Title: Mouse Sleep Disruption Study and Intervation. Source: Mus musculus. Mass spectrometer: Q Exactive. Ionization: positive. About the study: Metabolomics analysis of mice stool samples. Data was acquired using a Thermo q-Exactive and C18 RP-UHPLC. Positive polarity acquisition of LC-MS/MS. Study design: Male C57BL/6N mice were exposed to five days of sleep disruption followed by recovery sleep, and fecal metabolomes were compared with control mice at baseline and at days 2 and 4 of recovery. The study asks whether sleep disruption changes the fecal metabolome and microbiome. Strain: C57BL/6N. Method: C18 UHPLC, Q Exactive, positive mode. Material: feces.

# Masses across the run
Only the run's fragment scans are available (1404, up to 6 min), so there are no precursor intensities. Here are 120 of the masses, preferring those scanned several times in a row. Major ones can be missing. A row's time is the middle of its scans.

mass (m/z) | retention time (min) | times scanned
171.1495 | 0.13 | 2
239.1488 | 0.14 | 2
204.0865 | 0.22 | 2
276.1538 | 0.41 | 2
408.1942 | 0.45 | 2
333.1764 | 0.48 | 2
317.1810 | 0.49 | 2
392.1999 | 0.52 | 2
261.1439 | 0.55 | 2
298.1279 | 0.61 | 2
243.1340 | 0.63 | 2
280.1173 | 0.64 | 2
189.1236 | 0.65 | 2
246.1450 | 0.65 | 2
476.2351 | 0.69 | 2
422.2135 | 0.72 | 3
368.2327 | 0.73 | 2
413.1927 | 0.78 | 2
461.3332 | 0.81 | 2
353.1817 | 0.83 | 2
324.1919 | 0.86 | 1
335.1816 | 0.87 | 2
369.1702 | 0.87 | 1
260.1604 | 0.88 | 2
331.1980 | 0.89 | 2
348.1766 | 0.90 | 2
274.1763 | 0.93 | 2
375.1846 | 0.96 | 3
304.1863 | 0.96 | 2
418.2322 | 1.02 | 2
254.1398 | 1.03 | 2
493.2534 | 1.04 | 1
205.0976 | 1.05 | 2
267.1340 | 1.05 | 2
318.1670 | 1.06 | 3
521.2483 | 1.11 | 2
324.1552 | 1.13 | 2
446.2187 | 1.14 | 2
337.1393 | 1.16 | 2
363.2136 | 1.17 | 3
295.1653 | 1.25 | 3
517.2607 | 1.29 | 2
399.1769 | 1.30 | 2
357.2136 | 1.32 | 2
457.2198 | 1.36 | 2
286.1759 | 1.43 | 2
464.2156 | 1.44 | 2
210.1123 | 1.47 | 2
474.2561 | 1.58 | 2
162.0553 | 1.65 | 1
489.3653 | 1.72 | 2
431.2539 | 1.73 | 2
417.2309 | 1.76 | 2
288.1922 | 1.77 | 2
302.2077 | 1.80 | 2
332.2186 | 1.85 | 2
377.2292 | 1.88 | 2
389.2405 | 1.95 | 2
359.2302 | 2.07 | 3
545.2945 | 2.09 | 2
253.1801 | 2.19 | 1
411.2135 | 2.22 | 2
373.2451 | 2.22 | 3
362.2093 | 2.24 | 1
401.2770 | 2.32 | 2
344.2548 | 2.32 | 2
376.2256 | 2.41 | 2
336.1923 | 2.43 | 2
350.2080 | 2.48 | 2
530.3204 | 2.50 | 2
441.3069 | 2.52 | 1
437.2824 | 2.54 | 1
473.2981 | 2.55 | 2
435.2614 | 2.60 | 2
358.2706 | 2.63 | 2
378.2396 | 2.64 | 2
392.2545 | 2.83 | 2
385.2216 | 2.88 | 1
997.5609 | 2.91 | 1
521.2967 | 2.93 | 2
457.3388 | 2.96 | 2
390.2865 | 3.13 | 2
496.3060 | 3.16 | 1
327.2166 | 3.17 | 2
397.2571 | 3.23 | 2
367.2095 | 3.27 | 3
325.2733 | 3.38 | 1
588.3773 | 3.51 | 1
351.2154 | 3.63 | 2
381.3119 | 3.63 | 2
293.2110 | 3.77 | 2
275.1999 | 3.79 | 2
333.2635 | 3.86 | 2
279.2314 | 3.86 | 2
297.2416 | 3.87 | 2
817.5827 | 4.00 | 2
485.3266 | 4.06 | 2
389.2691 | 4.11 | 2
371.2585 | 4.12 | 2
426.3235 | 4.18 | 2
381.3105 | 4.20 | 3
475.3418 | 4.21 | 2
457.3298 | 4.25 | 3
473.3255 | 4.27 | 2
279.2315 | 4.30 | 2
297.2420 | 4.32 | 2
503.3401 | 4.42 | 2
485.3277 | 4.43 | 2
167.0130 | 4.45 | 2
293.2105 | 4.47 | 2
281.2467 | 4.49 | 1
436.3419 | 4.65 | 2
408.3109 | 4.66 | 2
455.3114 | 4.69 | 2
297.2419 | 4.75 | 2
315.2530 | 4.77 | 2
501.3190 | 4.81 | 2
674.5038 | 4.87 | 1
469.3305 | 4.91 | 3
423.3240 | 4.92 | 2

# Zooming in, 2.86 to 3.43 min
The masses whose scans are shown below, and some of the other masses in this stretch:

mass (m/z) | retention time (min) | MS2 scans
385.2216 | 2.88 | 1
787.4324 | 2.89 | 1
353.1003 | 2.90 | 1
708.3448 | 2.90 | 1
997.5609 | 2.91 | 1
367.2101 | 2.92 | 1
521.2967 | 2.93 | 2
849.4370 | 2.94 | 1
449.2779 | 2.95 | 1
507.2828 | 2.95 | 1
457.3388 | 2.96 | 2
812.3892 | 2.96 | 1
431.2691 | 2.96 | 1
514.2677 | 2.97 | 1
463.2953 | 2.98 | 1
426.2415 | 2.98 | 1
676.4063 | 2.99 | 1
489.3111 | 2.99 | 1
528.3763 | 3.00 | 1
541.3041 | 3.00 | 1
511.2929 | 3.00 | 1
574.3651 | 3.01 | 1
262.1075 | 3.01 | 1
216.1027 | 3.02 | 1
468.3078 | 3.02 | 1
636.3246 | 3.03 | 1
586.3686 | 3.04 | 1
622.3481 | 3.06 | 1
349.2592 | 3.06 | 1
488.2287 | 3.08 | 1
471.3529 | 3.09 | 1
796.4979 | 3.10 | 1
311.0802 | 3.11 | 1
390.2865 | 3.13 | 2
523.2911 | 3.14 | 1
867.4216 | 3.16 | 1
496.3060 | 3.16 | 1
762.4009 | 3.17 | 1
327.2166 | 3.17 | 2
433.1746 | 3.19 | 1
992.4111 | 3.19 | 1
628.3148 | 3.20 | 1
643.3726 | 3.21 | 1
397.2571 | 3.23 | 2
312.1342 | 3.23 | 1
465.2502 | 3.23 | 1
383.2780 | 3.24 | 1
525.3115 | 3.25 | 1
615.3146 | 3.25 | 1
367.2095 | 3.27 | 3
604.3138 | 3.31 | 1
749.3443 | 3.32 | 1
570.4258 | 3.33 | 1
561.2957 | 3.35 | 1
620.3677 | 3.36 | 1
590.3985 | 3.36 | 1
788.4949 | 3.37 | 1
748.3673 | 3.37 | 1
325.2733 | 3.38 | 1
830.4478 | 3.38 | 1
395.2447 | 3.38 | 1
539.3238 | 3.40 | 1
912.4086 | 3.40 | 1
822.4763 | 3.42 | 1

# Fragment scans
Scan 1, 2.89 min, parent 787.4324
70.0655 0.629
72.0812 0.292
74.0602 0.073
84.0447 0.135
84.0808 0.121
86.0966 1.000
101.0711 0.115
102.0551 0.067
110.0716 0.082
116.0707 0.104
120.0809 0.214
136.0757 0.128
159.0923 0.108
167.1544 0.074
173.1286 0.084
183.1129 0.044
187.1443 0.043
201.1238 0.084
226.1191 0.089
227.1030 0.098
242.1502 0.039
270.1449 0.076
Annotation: Fragments with one fitting formula: 167.1544 C10H19N2+, 159.0923 C10H11N2+, 116.0707 C5H10NO2+, 102.0551 C4H8NO2+, 101.0711 C4H9N2O+, 86.0966 C5H12N+, 84.0808 C5H10N+, 84.0447 C4H6NO+, 74.0602 C3H8NO+, 72.0812 C4H10N+, 70.0655 C4H8N+. Possible markers: 86.0966 (leucine or isoleucine immonium), 70.0655 (proline immonium).

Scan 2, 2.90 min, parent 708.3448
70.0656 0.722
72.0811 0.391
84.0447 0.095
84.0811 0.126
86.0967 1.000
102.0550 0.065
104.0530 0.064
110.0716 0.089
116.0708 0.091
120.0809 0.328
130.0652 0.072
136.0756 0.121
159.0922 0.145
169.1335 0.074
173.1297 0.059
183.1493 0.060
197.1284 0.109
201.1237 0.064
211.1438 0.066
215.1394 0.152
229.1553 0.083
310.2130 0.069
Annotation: Fragments with one fitting formula: 159.0922 C10H11N2+, 130.0652 C9H8N+, 116.0708 C5H10NO2+, 102.0550 C4H8NO2+, 86.0967 C5H12N+, 84.0811 C5H10N+, 84.0447 C4H6NO+, 72.0811 C4H10N+, 70.0656 C4H8N+. Possible markers: 86.0967 (leucine or isoleucine immonium), 70.0656 (proline immonium).

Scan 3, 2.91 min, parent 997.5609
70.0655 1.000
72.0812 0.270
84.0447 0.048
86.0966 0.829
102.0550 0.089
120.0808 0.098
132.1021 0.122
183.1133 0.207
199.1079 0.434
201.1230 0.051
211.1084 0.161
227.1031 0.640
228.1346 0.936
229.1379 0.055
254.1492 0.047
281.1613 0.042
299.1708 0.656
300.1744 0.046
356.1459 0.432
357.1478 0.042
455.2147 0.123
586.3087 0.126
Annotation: Fragments with one fitting formula: 102.0550 C4H8NO2+, 86.0966 C5H12N+, 72.0812 C4H10N+, 70.0655 C4H8N+. Possible markers: 86.0966 (leucine or isoleucine immonium), 70.0655 (proline immonium).

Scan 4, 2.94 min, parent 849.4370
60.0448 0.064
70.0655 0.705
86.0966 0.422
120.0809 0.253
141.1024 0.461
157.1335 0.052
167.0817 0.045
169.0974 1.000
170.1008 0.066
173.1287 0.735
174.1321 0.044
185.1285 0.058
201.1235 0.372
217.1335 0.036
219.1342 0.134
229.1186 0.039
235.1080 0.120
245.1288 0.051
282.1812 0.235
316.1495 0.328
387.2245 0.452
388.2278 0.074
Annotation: Ion formula C39H61N8O13+; adduct and structure open. (p = 0.95). Likely class: Polypeptides.
Peaks:
m/z 60.0448 C2H6NO+
m/z 70.0655 C4H8N+
m/z 86.0966 C5H12N+
m/z 141.1024 C7H13N2O+
m/z 157.1335 C8H17N2O+
m/z 167.0817 C8H11N2O2+
m/z 169.0974 C8H13N2O2+
m/z 173.1287 C8H17N2O2+
m/z 185.1285 C9H17N2O2+
m/z 201.1235 C9H17N2O3+
m/z 235.1080 C12H15N2O3+
m/z 245.1288 C14H17N2O2+
m/z 282.1812 C14H24N3O3+

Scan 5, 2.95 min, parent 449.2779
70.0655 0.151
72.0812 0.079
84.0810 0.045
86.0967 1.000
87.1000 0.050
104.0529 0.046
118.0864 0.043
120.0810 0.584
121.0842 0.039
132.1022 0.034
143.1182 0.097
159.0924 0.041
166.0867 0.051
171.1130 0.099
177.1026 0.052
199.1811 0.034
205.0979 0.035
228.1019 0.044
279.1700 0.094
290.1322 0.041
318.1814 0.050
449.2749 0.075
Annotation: C23H37N4O5+; most likely C23H36N4O5 as [M+H]+. No structure assigned. (p = 0.95). Likely class: Polypeptides.
Peaks:
m/z 70.0655 C4H8N+
m/z 72.0812 C4H10N+
m/z 84.0810 C5H10N+
m/z 86.0967 C5H12N+
m/z 118.0864 C5H12NO2+
m/z 143.1182 C7H15N2O+
m/z 159.0924 C10H11N2+
m/z 166.0867 C9H12NO2+
m/z 171.1130 C8H15N2O2+
m/z 177.1026 C10H13N2O+
m/z 228.1019 C14H14NO2+
m/z 279.1700 C15H23N2O3+ (C8H14N2O2 lost)
m/z 318.1814 C17H24N3O3+ (C6H13NO2 lost)
m/z 449.2749 C23H37N4O5+ precursor

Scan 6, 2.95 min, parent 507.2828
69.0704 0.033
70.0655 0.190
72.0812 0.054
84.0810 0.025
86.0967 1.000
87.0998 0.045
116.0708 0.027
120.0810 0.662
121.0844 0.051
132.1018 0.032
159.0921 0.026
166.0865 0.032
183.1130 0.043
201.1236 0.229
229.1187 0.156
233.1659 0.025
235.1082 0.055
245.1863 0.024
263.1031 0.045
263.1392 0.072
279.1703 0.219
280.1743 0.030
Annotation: C25H39N4O7+; most likely C25H38N4O7 as [M+H]+. No structure assigned. (p = 0.80).
Peaks:
m/z 70.0655 C4H8N+
m/z 72.0812 C4H10N+
m/z 86.0967 C5H12N+
m/z 183.1130 C9H15N2O2+
m/z 201.1236 C9H17N2O3+
m/z 229.1187 C10H17N2O4+
m/z 235.1082 C12H15N2O3+
m/z 263.1031 C13H15N2O4+
m/z 263.1392 C14H19N2O3+
m/z 279.1703 C15H23N2O3+

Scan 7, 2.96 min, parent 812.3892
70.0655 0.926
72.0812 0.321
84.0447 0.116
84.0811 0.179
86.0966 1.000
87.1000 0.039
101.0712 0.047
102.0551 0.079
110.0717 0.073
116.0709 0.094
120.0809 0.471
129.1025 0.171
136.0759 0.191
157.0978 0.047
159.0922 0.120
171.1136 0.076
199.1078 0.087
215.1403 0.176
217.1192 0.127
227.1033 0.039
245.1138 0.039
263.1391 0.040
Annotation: Fragments with one fitting formula: 159.0922 C10H11N2+, 116.0709 C5H10NO2+, 102.0551 C4H8NO2+, 86.0966 C5H12N+, 84.0811 C5H10N+, 84.0447 C4H6NO+, 72.0812 C4H10N+, 70.0655 C4H8N+. Possible markers: 86.0966 (leucine or isoleucine immonium), 84.0811 (lysine or pipecolate immonium), 70.0655 (proline immonium).

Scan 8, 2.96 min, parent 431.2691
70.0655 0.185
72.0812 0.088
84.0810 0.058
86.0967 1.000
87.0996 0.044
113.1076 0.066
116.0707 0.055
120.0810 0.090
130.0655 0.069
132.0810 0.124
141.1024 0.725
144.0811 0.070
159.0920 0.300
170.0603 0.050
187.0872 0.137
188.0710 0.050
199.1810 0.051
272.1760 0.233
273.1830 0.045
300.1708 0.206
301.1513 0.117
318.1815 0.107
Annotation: Fragments with one fitting formula: 159.0920 C10H11N2+, 144.0811 C10H10N+, 132.0810 C9H10N+, 130.0655 C9H8N+, 116.0707 C5H10NO2+, 113.1076 C6H13N2+, 86.0967 C5H12N+, 84.0810 C5H10N+, 72.0812 C4H10N+, 70.0655 C4H8N+. Possible markers: 159.0920 (tryptophan immonium), 86.0967 (leucine or isoleucine immonium), 70.0655 (proline immonium). Ranked ion formulas (unconfirmed): C28H35N2O2+, score 0.42.

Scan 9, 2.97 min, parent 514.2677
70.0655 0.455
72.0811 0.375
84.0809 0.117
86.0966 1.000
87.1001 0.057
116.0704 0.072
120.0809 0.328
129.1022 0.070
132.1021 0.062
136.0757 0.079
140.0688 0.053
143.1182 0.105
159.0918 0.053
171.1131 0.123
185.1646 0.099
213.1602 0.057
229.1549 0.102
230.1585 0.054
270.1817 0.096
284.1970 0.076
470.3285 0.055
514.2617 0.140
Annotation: Ion formula probably C26H36N5O6+. Another ion of the same compound would help confirm this. (p = 0.56).
Peaks:
m/z 70.0655 C4H8N+
m/z 72.0811 C4H10N+
m/z 84.0809 C5H10N+
m/z 86.0966 C5H12N+
m/z 116.0704 C5H10NO2+
m/z 132.1021 C6H14NO2+
m/z 136.0757 C8H10NO+
m/z 143.1182 C7H15N2O+
m/z 159.0918 C10H11N2+
m/z 171.1131 C8H15N2O2+
m/z 185.1646 C10H21N2O+
m/z 213.1602 C11H21N2O2+
m/z 229.1549 C11H21N2O3+
m/z 270.1817 C13H24N3O3+
m/z 284.1970 C14H26N3O3+
m/z 514.2617 C26H36N5O6+ precursor

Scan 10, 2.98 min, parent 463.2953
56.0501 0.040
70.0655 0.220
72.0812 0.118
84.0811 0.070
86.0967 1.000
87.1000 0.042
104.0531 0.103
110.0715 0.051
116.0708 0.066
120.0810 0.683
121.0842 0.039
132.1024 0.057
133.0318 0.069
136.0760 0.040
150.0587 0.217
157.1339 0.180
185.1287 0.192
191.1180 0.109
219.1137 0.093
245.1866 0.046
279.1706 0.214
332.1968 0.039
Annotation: C24H39N4O5+; most likely C24H38N4O5 as [M+H]+. No structure assigned. (p = 0.95). Likely class: Polypeptides.
Peaks:
m/z 56.0501 C3H6N+
m/z 70.0655 C4H8N+
m/z 72.0812 C4H10N+
m/z 84.0811 C5H10N+
m/z 86.0967 C5H12N+
m/z 110.0715 C5H8N3+
m/z 116.0708 C5H10NO2+
m/z 132.1024 C6H14NO2+
m/z 157.1339 C8H17N2O+
m/z 185.1287 C9H17N2O2+
m/z 191.1180 C11H15N2O+
m/z 219.1137 C12H15N2O2+
m/z 245.1866 C12H25N2O3+
m/z 279.1706 C15H23N2O3+ (C9H16N2O2 lost)

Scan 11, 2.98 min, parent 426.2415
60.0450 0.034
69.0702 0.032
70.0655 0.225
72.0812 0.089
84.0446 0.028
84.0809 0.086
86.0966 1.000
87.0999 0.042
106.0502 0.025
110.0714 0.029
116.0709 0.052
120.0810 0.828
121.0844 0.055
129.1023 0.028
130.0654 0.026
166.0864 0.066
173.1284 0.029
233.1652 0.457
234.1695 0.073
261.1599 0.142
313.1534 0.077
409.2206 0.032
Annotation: C24H32N3O4+; most likely C24H31N3O4 as [M+H]+. No structure assigned. (p = 1.00). Likely class: Polypeptides.
Possible structures for C24H31N3O4 [M+H]+ (probability):
Ile-Phe-Phe, CCC(C)C(N)C(=O)NC(Cc1ccccc1)C(=O)NC(Cc1ccccc1)C(=O)O (0.44)
Leu-Phe-Phe, CC(C)CC(N)C(=O)NC(Cc1ccccc1)C(=O)NC(Cc1ccccc1)C(=O)O (0.09)
other (0.47)
Peaks:
m/z 70.0655 C4H8N+
m/z 72.0812 C4H10N+
m/z 84.0809 C5H10N+
m/z 86.0966 C5H12N+
m/z 116.0709 C5H10NO2+
m/z 166.0864 C9H12NO2+
m/z 233.1652 C14H21N2O+ (C10H11NO3 lost)
m/z 261.1599 C15H21N2O2+ (C9H11NO2 lost)
m/z 313.1534 C18H21N2O3+ (C6H11NO lost)

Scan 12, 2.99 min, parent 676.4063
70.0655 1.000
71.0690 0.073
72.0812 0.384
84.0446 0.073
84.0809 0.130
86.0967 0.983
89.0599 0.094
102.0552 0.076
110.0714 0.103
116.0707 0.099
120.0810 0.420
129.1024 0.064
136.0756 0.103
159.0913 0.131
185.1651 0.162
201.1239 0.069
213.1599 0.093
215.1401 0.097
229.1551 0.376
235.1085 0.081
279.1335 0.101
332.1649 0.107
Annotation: Fragments with one fitting formula: 159.0913 C10H11N2+, 116.0707 C5H10NO2+, 102.0552 C4H8NO2+, 89.0599 C4H9O2+, 86.0967 C5H12N+, 84.0809 C5H10N+, 84.0446 C4H6NO+, 72.0812 C4H10N+, 70.0655 C4H8N+. Possible markers: 86.0967 (leucine or isoleucine immonium), 70.0655 (proline immonium).

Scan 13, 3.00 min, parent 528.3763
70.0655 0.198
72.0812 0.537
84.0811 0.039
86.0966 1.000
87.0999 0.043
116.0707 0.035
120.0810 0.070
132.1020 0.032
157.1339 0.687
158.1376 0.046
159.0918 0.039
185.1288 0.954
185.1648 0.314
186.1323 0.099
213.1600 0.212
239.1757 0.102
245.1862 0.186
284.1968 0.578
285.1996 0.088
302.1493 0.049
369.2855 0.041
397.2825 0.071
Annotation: C26H50N5O6+; most likely C26H49N5O6 as [M+H]+. No structure assigned. (p = 0.98). Likely class: Carboxylic acids and derivatives.
Peaks:
m/z 70.0655 C4H8N+
m/z 72.0812 C4H10N+
m/z 86.0966 C5H12N+
m/z 157.1339 C8H17N2O+
m/z 185.1288 C9H17N2O2+
m/z 185.1648 C10H21N2O+
m/z 213.1600 C11H21N2O2+
m/z 239.1757 C13H23N2O2+
m/z 245.1862 C12H25N2O3+
m/z 284.1968 C14H26N3O3+
m/z 369.2855 C19H37N4O3+ (C7H13NO3 lost)
m/z 397.2825 C20H37N4O4+ (C6H13NO2 lost)

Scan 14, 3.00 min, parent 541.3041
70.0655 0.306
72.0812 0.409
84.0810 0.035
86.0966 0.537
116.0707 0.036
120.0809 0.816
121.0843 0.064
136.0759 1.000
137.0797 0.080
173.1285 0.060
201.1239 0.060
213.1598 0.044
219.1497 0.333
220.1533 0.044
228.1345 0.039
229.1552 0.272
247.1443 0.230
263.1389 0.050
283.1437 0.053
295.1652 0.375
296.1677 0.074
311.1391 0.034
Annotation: C29H41N4O6+; most likely C29H40N4O6 as [M+H]+. No structure assigned. (p = 0.92).
Possible structures for C29H40N4O6 [M+H]+ (probability):
CCC(C)C(NC(=O)C(Cc1ccc(O)cc1)NC(=O)C(Cc1ccccc1)NC(=O)C(N)C(C)C)C(=O)O (in silico) (0.12)
other (0.88)
Peaks:
m/z 70.0655 C4H8N+
m/z 72.0812 C4H10N+
m/z 86.0966 C5H12N+
m/z 136.0759 C8H10NO+
m/z 173.1285 C8H17N2O2+
m/z 201.1239 C9H17N2O3+
m/z 213.1598 C11H21N2O2+
m/z 219.1497 C13H19N2O+
m/z 229.1552 C11H21N2O3+
m/z 247.1443 C14H19N2O2+
m/z 263.1389 C14H19N2O3+
m/z 283.1437 C17H19N2O2+
m/z 295.1652 C15H23N2O4+

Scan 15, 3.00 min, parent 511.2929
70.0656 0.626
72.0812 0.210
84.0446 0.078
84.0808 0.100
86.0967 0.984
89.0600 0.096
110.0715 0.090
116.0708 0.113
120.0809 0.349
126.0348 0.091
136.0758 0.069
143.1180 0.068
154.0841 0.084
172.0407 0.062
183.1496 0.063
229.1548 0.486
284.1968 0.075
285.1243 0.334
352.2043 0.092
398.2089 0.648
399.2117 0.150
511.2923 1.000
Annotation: Ion formula probably C26H40N4NaO5+. Another ion of the same compound would help confirm this. (p = 0.62).
Peaks:
m/z 70.0656 C4H8N+
m/z 72.0812 C4H10N+
m/z 84.0446 C4H6NO+
m/z 84.0808 C5H10N+
m/z 86.0967 C5H12N+
m/z 110.0715 C5H8N3+
m/z 116.0708 C5H10NO2+
m/z 136.0758 C8H10NO+
m/z 143.1180 C7H15N2O+
m/z 154.0841 C6H13NNaO2+
m/z 183.1496 C10H19N2O+
m/z 229.1548 C11H21N2O3+
m/z 284.1968 C14H26N3O3+
m/z 285.1243 C16H17N2O3+
m/z 511.2923 C26H40N4NaO5+ precursor

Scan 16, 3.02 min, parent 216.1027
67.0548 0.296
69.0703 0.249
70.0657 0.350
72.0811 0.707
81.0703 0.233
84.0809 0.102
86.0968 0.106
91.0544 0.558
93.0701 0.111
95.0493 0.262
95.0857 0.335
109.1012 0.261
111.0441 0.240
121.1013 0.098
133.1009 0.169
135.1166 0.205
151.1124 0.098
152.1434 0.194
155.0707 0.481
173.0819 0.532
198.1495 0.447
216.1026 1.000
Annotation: Ion formula C13H14NO2+; adduct and structure open. This scan alone may not settle the call. (p = 0.96).
Peaks:
m/z 67.0548 C5H7+ (C8H7NO2 lost)
m/z 69.0703 C5H9+ (C8H5NO2 lost)
m/z 70.0657 C4H8N+ (C9H6O2 lost)
m/z 81.0703 C6H9+ (C7H5NO2 lost)
m/z 84.0809 C5H10N+ (C8H4O2 lost)
m/z 91.0544 C7H7+ (C6H7NO2 lost)
m/z 93.0701 C7H9+ (C6H5NO2 lost)
m/z 95.0493 C6H7O+ (C7H7NO lost)
m/z 95.0857 C7H11+ (C6H3NO2 lost)
m/z 111.0441 C6H7O2+ (C7H7N lost)
m/z 133.1009 C10H13+ (C3HNO2 lost)
m/z 216.1026 C13H14NO2+ precursor

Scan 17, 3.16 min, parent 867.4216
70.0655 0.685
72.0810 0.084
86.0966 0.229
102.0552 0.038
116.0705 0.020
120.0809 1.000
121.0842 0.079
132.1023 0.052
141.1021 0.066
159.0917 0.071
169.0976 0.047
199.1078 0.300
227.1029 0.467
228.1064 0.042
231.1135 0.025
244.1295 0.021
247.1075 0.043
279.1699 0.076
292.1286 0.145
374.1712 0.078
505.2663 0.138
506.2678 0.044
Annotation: Ion formula probably C42H59N8O12+. (p = 0.57).
Peaks:
m/z 70.0655 C4H8N+
m/z 72.0810 C4H10N+
m/z 86.0966 C5H12N+
m/z 132.1023 C6H14NO2+
m/z 141.1021 C7H13N2O+
m/z 159.0917 C10H11N2+
m/z 169.0976 C8H13N2O2+
m/z 199.1078 C9H15N2O3+
m/z 247.1075 C13H15N2O3+
m/z 279.1699 C15H23N2O3+
m/z 292.1286 C14H18N3O4+

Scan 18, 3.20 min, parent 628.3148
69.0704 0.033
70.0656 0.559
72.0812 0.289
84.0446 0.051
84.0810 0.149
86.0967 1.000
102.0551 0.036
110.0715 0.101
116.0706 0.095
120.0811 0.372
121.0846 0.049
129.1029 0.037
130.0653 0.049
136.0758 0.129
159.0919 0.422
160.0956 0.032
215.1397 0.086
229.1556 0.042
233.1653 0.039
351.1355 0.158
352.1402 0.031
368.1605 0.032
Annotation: C35H42N5O6+; most likely C35H41N5O6 as [M+H]+. No structure assigned. (p = 0.78).
Peaks:
m/z 70.0656 C4H8N+
m/z 72.0812 C4H10N+
m/z 84.0446 C4H6NO+
m/z 84.0810 C5H10N+
m/z 86.0967 C5H12N+
m/z 110.0715 C5H8N3+
m/z 116.0706 C5H10NO2+
m/z 130.0653 C9H8N+
m/z 136.0758 C8H10NO+
m/z 159.0919 C10H11N2+
m/z 215.1397 C10H19N2O3+
m/z 229.1556 C11H21N2O3+
m/z 351.1355 C20H19N2O4+

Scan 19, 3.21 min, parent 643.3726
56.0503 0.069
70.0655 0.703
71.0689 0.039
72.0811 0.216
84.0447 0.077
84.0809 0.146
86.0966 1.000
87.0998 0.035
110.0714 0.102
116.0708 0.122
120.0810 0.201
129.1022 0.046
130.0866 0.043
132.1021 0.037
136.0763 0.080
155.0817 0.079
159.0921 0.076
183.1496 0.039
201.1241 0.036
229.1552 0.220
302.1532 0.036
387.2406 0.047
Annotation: Fragments with one fitting formula: 159.0921 C10H11N2+, 136.0763 C8H10NO+, 116.0708 C5H10NO2+, 86.0966 C5H12N+, 84.0809 C5H10N+, 84.0447 C4H6NO+, 72.0811 C4H10N+, 70.0655 C4H8N+, 56.0503 C3H6N+. Possible markers: 86.0966 (leucine or isoleucine immonium), 70.0655 (proline immonium).

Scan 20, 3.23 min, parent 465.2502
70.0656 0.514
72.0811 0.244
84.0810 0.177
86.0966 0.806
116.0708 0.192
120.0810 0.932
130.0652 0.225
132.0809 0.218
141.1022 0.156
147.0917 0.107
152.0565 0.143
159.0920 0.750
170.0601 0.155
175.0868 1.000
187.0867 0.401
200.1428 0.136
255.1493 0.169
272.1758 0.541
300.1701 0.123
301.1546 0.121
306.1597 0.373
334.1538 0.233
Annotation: C26H33N4O4+; most likely C26H32N4O4 as [M+H]+. No structure assigned. (p = 0.96).
Possible structures for C26H32N4O4 [M+H]+ (probability):
CCC(C)C(NC(=O)C(N)Cc1c[nH]c2ccccc12)C(=O)NC(Cc1ccccc1)C(=O)O (0.23)
CCC(C)C(NC(=O)C(Cc1c[nH]c2ccccc12)NC(=O)C(N)Cc1ccccc1)C(=O)O (0.04)
other (0.73)
Peaks:
m/z 70.0656 C4H8N+
m/z 72.0811 C4H10N+
m/z 84.0810 C5H10N+
m/z 86.0966 C5H12N+
m/z 116.0708 C5H10NO2+
m/z 130.0652 C9H8N+
m/z 132.0809 C9H10N+
m/z 141.1022 C7H13N2O+
m/z 147.0917 C9H11N2+
m/z 159.0920 C10H11N2+
m/z 170.0601 C11H8NO+
m/z 175.0868 C10H11N2O+
m/z 187.0867 C11H11N2O+
m/z 200.1428 C14H18N+
m/z 255.1493 C16H19N2O+
m/z 272.1758 C16H22N3O+ (C10H11NO3 lost)
m/z 300.1701 C17H22N3O2+ (C9H11NO2 lost)
m/z 301.1546 C17H21N2O3+ (C9H12N2O lost)
m/z 306.1597 C19H20N3O+ (C7H13NO3 lost)
m/z 334.1538 C20H20N3O2+ (C6H13NO2 lost)

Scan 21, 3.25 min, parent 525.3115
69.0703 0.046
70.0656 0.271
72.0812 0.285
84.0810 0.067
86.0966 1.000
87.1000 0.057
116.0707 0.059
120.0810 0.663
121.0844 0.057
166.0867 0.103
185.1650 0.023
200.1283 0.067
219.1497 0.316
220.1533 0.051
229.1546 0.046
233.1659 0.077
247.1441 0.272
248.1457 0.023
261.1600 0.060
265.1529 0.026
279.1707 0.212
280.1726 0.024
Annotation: Fragments with one fitting formula: 116.0707 C5H10NO2+, 86.0966 C5H12N+, 84.0810 C5H10N+, 72.0812 C4H10N+, 70.0656 C4H8N+. Possible markers: 86.0966 (leucine or isoleucine immonium), 70.0656 (proline immonium).

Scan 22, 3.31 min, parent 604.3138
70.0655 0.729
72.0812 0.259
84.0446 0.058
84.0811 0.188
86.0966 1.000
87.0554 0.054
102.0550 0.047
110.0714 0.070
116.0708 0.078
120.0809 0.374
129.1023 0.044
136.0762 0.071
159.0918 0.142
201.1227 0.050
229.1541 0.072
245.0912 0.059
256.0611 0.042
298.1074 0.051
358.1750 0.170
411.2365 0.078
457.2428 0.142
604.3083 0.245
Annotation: C31H43N5NaO6+; most likely C31H43N5O6 as [M+Na]+. No structure assigned. Another ion of the same compound would help confirm this. (p = 0.88).
Peaks:
m/z 70.0655 C4H8N+
m/z 72.0812 C4H10N+
m/z 84.0446 C4H6NO+
m/z 84.0811 C5H10N+
m/z 86.0966 C5H12N+
m/z 87.0554 C3H7N2O+
m/z 102.0550 C4H8NO2+
m/z 110.0714 C5H8N3+
m/z 116.0708 C5H10NO2+
m/z 136.0762 C8H10NO+
m/z 159.0918 C10H11N2+
m/z 201.1227 C9H17N2O3+
m/z 229.1541 C11H21N2O3+
m/z 411.2365 C21H32N4NaO3+ (C10H11NO3 lost)
m/z 604.3083 C31H43N5NaO6+ precursor

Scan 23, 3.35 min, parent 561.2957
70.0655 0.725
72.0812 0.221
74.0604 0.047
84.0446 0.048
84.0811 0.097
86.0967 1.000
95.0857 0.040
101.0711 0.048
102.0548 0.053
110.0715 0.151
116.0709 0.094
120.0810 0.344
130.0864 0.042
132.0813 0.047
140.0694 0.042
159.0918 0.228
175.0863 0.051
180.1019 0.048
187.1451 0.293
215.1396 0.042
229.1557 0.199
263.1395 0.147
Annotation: Fragments with one fitting formula: 159.0918 C10H11N2+, 116.0709 C5H10NO2+, 102.0548 C4H8NO2+, 86.0967 C5H12N+, 84.0811 C5H10N+, 72.0812 C4H10N+, 70.0655 C4H8N+. Possible markers: 159.0918 (tryptophan immonium), 86.0967 (leucine or isoleucine immonium), 70.0655 (proline immonium). Ranked ion formulas (unconfirmed): C33H41N2O6+, score 0.13.

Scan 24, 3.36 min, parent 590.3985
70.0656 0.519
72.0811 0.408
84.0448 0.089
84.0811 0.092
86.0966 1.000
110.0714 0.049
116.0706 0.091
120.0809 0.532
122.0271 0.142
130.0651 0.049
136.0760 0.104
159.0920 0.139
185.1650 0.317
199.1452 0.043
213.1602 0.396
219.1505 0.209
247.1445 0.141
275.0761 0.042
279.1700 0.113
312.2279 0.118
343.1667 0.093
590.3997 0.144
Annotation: Fragments with one fitting formula: 159.0920 C10H11N2+, 136.0760 C8H10NO+, 116.0706 C5H10NO2+, 86.0966 C5H12N+, 84.0811 C5H10N+, 84.0448 C4H6NO+, 72.0811 C4H10N+, 70.0656 C4H8N+. Possible markers: 86.0966 (leucine or isoleucine immonium), 70.0656 (proline immonium).

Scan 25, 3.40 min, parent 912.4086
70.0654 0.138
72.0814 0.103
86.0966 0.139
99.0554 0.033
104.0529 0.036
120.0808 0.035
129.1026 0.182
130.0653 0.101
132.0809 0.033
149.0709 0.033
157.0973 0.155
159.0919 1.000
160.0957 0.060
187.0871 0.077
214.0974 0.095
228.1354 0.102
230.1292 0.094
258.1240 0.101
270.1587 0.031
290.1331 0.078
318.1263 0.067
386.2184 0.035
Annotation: Fragments with one fitting formula: 159.0919 C10H11N2+, 130.0653 C9H8N+, 86.0966 C5H12N+, 72.0814 C4H10N+, 70.0654 C4H8N+. Possible markers: 159.0919 (tryptophan immonium).

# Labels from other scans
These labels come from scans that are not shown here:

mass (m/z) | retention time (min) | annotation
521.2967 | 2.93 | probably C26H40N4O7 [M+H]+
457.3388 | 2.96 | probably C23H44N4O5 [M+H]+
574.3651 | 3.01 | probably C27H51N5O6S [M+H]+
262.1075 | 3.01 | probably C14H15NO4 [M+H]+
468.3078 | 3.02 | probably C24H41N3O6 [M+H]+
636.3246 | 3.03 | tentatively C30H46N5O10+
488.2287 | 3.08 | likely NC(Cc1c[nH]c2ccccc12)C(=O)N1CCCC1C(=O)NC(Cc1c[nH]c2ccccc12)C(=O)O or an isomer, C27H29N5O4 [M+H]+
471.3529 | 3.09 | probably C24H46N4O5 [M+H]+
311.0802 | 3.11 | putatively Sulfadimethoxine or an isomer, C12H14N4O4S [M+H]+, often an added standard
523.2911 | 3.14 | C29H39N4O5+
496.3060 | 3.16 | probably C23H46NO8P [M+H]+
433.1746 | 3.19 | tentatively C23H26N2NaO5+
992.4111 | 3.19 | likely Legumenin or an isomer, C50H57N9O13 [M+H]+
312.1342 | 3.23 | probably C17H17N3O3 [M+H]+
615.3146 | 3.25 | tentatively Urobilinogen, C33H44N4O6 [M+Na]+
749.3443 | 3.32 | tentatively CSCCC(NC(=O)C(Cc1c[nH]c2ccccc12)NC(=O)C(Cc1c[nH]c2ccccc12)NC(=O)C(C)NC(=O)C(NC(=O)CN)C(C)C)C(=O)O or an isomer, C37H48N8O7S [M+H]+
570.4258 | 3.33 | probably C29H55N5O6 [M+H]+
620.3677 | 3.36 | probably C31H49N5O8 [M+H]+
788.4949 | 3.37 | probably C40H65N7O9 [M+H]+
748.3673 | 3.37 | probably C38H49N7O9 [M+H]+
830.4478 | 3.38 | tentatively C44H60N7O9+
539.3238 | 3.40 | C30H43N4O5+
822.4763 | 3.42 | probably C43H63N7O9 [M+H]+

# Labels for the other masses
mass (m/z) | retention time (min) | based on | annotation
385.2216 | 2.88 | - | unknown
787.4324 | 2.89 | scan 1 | unknown
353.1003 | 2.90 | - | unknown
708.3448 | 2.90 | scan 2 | unknown
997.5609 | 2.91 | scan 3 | unknown
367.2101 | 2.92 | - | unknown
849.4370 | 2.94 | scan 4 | C39H61N8O13+
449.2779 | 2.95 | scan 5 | probably C23H36N4O5 [M+H]+
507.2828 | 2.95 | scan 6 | probably C25H38N4O7 [M+H]+
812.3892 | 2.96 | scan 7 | unknown
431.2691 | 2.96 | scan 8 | unknown
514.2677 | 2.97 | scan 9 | tentatively C26H36N5O6+
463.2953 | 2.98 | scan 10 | probably C24H38N4O5 [M+H]+
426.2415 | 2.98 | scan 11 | probably C24H31N3O4 [M+H]+
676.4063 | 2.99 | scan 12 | unknown
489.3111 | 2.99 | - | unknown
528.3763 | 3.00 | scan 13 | probably C26H49N5O6 [M+H]+
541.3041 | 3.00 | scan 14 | probably C29H40N4O6 [M+H]+
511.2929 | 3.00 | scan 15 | tentatively C26H40N4NaO5+
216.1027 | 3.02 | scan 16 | probably C13H14NO2+
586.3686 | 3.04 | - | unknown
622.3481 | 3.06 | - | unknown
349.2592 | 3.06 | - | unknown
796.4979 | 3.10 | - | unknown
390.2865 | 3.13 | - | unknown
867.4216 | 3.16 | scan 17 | tentatively C42H59N8O12+
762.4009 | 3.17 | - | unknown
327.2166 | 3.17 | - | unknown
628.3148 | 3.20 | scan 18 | probably C35H41N5O6 [M+H]+
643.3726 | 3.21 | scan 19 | unknown
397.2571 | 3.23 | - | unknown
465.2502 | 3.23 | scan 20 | probably C26H32N4O4 [M+H]+
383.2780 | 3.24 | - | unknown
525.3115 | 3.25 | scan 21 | unknown
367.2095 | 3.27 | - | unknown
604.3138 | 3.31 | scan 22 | probably C31H43N5O6 [M+Na]+
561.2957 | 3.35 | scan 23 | unknown
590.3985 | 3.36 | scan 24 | unknown
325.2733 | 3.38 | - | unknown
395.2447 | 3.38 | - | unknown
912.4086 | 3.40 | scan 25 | unknown